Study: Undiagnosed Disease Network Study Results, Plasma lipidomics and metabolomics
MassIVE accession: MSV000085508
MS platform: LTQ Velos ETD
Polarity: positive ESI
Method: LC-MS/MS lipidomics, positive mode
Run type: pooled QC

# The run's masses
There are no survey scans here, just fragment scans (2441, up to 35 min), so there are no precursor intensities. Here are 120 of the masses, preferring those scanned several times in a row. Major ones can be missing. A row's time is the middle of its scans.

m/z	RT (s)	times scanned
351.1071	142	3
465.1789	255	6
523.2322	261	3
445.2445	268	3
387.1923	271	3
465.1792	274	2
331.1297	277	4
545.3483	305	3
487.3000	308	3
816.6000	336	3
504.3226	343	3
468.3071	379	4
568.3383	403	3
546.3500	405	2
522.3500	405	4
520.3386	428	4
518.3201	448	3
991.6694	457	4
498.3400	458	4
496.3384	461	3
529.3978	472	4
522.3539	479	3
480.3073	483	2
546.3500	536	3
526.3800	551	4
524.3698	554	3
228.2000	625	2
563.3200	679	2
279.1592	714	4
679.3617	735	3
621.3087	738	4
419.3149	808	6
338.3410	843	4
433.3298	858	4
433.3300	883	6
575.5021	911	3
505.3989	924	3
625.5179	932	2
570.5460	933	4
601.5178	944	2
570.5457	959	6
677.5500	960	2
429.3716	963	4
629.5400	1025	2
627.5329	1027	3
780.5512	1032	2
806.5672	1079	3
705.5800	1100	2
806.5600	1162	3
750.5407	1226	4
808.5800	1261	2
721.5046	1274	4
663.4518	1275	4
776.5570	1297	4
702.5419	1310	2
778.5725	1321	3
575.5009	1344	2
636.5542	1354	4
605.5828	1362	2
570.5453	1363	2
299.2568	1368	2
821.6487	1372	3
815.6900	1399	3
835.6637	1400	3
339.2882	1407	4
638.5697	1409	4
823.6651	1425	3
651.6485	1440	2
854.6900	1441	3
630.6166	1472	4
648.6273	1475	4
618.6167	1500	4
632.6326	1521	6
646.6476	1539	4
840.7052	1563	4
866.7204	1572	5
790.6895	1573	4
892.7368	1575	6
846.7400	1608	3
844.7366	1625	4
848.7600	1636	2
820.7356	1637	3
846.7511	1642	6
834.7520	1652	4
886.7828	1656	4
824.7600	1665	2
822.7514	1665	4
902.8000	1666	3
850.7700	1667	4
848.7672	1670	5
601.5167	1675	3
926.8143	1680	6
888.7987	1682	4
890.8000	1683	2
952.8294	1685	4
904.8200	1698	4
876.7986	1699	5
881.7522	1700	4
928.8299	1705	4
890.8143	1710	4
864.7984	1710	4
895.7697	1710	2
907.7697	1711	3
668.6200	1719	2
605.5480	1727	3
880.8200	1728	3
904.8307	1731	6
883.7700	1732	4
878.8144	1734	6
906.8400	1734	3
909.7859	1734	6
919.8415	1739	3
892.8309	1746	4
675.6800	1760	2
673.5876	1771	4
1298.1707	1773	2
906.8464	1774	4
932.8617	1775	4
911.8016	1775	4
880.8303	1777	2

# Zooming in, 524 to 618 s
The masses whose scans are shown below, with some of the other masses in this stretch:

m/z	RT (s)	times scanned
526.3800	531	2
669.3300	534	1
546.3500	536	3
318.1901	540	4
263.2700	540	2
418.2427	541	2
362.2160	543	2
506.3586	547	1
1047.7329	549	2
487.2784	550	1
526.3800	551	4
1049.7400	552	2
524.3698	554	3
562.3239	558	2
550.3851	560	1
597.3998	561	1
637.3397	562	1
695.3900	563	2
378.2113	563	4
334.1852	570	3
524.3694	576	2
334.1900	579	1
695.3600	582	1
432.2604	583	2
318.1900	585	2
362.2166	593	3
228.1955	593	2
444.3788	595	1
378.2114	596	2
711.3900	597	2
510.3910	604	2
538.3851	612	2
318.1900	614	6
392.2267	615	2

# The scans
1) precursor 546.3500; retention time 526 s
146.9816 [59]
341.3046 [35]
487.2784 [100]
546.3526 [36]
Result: Probably LPC 18:0, C26H54NO7P, as [M+Na]+.
Annotated peaks: 146.9816 C2H5NaO4P+ | 341.3046 C21H41O3+ | 487.2784 C23H45NaO7P+ loss of C3H9N | 546.3526 precursor

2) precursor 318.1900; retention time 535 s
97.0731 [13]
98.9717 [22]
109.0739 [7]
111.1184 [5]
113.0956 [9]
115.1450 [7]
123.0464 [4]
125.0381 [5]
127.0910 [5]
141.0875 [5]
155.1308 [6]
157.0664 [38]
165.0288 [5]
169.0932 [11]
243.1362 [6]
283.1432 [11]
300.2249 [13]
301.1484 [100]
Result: Ion formula C15H28NO6+; adduct and structure open. A better scan would help confirm this. Much of the strong signal is not assigned to this ion.

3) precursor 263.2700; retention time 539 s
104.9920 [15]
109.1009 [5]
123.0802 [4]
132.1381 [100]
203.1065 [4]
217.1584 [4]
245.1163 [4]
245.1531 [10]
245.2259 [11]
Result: Ion formula probably C14H35N2O2+.
Annotated peaks: 109.1009 C8H13+ | 132.1381 C7H18NO+

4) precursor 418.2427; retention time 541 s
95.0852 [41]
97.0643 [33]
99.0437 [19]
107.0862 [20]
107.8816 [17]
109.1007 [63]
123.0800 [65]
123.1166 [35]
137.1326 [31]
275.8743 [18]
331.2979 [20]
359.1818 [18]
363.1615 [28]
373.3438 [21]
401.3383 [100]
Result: By mass alone: 137.1326 C10H17+, 123.1166 C9H15+, 123.0800 C8H11O+, 109.1007 C8H13+, 99.0437 C5H7O2+, 97.0643 C6H9O+, 95.0852 C7H11+.

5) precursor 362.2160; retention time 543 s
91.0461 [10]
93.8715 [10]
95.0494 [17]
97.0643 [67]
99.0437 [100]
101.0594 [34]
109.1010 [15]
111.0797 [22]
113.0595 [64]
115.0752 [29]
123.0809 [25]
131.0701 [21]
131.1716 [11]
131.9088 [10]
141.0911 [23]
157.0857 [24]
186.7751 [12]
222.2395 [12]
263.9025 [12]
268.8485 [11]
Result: Ion C17H32NO7+, likely [M+NH4]+ of C17H28O7; structure open.
Annotated peaks: 95.0494 C6H7O+ | 97.0643 C6H9O+ | 99.0437 C5H7O2+ | 101.0594 C5H9O2+ | 109.1010 C8H13+ | 111.0797 C7H11O+ | 113.0595 C6H9O2+ | 115.0752 C6H11O2+ | 123.0809 C8H11O+ | 131.0701 C6H11O3+ | 141.0911 C8H13O2+ | 157.0857 C8H13O3+

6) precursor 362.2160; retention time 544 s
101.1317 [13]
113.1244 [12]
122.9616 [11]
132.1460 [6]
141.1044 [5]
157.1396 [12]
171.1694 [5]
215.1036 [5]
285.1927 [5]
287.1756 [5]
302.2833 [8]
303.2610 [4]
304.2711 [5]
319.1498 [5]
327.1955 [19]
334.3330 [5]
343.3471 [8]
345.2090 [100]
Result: Ion formula C17H32NO7+; adduct and structure open. A better scan would help confirm this.

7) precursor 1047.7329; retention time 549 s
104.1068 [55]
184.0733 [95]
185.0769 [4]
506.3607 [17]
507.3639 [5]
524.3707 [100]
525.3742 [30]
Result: Ion formula C52H109N2O14P2+; adduct and structure open.
Annotated peaks: 104.1068 C5H14NO+ | 184.0733 C5H15NO4P+

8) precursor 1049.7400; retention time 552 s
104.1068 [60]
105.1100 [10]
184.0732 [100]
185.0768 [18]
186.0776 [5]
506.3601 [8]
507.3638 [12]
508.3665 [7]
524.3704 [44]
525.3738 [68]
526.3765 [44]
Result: Ion formula C52H109N2O14P2+; adduct and structure open. The selected precursor is its M+2 isotope peak.

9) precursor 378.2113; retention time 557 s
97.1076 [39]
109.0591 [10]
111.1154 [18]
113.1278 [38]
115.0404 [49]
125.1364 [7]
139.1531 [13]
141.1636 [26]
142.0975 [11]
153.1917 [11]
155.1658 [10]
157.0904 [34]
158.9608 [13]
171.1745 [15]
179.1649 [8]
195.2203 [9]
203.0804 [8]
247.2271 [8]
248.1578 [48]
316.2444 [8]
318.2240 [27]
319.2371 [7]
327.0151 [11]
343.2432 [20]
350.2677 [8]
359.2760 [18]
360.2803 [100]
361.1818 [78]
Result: By mass alone: 171.1745 C11H23O+, 142.0975 C6H12N3O+, 141.1636 C10H21+.

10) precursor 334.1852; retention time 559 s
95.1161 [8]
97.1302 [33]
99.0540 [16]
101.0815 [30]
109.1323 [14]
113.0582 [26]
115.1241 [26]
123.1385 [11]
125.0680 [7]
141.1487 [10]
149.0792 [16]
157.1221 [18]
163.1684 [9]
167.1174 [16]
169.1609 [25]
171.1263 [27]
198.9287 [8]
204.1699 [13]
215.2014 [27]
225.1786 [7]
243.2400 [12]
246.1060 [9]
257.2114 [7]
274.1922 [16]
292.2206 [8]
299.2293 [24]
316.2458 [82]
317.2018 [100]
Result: By mass alone: 167.1174 C9H15N2O+, 157.1221 C9H17O2+, 101.0815 C3H9N4+.

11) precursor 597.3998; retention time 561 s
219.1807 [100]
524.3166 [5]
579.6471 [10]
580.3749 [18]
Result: Mass differences fit NH3 to 580.3749. Ranked ion formulas (unconfirmed): C34H53N4O5+, score 0.55. Assuming C34H53N4O5+: assigned ions: 580.3749 C34H50N3O5+, 219.1807 C9H23N4O2+.

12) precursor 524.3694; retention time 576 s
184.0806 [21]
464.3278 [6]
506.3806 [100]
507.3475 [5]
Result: Ion formula C26H55NO7P+; adduct and structure open. Much of the strong signal is not assigned to this ion.

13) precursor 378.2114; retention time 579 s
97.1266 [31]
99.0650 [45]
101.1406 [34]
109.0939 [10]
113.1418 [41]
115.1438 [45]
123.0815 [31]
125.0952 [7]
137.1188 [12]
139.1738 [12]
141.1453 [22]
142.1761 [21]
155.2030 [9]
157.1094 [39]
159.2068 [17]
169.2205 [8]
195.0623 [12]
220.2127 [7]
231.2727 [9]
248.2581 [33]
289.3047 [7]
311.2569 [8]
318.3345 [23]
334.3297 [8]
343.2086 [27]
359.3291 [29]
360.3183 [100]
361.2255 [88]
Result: Ion formula probably C17H32NO8+. A better scan would help confirm this.

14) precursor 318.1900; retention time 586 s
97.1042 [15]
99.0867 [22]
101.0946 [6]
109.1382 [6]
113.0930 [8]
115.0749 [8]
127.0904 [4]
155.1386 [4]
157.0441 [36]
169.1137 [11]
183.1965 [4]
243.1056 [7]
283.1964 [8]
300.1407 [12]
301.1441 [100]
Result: Ion formula C15H28NO6+; adduct and structure open. A better scan would help confirm this. Much of the strong signal is not assigned to this ion.

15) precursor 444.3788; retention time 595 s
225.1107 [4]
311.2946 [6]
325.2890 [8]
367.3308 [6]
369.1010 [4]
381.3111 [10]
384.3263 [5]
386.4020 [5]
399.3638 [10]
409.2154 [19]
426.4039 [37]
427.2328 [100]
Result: Reads as siloxane background ion. A better scan would help confirm this.

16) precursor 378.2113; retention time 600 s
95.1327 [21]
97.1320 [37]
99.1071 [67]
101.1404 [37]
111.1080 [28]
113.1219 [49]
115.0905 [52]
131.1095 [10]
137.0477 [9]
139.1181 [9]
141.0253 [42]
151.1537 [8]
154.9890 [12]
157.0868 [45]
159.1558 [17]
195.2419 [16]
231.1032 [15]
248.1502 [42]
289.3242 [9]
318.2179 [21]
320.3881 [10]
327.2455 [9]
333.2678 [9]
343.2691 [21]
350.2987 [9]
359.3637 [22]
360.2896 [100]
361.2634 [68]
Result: Ion formula probably C17H32NO8+. A better scan would help confirm this.

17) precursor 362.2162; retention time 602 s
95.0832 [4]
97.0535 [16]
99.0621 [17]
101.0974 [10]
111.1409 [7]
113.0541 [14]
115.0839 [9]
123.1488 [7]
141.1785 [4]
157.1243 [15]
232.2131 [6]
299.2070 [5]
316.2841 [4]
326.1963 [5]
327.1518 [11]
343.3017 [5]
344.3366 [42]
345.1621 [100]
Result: Ion formula C17H32NO7+; adduct and structure open. A better scan would help confirm this.

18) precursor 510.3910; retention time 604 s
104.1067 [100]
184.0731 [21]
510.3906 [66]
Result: Probably LPC O-18:0, C26H56NO6P, as [M+H]+.
Annotated peaks: 104.1067 C5H14NO+ | 184.0731 C5H15NO4P+ | 510.3906 precursor

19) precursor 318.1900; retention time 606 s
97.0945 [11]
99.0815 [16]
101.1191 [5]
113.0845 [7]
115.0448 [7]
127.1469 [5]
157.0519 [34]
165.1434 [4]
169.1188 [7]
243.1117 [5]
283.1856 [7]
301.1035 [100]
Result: Ion formula C15H28NO6+; adduct and structure open. A better scan would help confirm this. Much of the strong signal is not assigned to this ion.

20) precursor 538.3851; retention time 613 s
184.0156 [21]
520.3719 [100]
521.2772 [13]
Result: Ion formula C27H57NO7P+; adduct and structure open. A better scan would help confirm this.

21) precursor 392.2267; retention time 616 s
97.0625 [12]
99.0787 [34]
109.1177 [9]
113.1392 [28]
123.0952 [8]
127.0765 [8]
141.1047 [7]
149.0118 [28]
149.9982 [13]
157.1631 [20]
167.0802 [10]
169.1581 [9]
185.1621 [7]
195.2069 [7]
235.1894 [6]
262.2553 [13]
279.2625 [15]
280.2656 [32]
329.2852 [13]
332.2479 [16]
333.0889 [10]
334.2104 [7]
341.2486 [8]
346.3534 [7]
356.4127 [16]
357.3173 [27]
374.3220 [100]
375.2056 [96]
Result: Ion formula probably C18H34NO8+. A better scan would help confirm this.

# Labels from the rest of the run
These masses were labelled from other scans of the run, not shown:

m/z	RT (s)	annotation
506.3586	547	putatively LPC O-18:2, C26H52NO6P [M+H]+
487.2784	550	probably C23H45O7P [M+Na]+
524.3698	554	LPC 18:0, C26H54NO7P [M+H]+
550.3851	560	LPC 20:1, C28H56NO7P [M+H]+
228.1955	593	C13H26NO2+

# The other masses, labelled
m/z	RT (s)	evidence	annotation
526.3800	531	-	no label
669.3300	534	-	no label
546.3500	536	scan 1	likely LPC 18:0, C26H54NO7P [M+Na]+
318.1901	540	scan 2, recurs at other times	probably C15H28NO6+ (the spectrum may be mixed) (perhaps background, or a peak's tail)
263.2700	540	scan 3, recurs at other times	tentatively C14H35N2O2+ (perhaps background, or a peak's tail)
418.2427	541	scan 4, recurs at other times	no label (perhaps background, or a peak's tail)
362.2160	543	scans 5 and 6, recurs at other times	probably C17H28O7 [M+NH4]+ (perhaps background, or a peak's tail)
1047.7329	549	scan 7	C52H109N2O14P2+
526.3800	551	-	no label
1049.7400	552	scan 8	perhaps an isotope peak of C52H109N2O14P2+
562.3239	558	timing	probably [M+K]+ of the molecule that gives 524.3698 (LPC 18:0)
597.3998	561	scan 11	no label
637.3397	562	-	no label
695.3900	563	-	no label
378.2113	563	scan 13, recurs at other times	tentatively C17H32NO8+ (perhaps background, or a peak's tail)
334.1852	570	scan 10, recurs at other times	no label (perhaps background, or a peak's tail)
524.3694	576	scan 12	probably C26H55NO7P+ (the spectrum may be mixed)
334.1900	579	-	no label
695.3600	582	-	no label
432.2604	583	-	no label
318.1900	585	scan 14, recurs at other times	probably C15H28NO6+ (the spectrum may be mixed) (perhaps background, or a peak's tail)
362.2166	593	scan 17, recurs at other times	probably C17H32NO7+ (perhaps background, or a peak's tail)
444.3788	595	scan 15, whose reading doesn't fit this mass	no label
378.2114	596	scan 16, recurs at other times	tentatively C17H32NO8+ (perhaps background, or a peak's tail)
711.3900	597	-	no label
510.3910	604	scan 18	likely LPC O-18:0, C26H56NO6P [M+H]+
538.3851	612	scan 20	probably C27H57NO7P+
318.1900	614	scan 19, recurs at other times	probably C15H28NO6+ (the spectrum may be mixed) (perhaps background, or a peak's tail)
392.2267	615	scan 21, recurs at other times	tentatively C18H34NO8+ (perhaps background, or a peak's tail)

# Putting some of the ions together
- At 554 s, 2 masses probably come from one molecule, LPC 18:0 (C26H54NO7P): 524.3698 [M+H]+ and 562.3239 [M+K]+.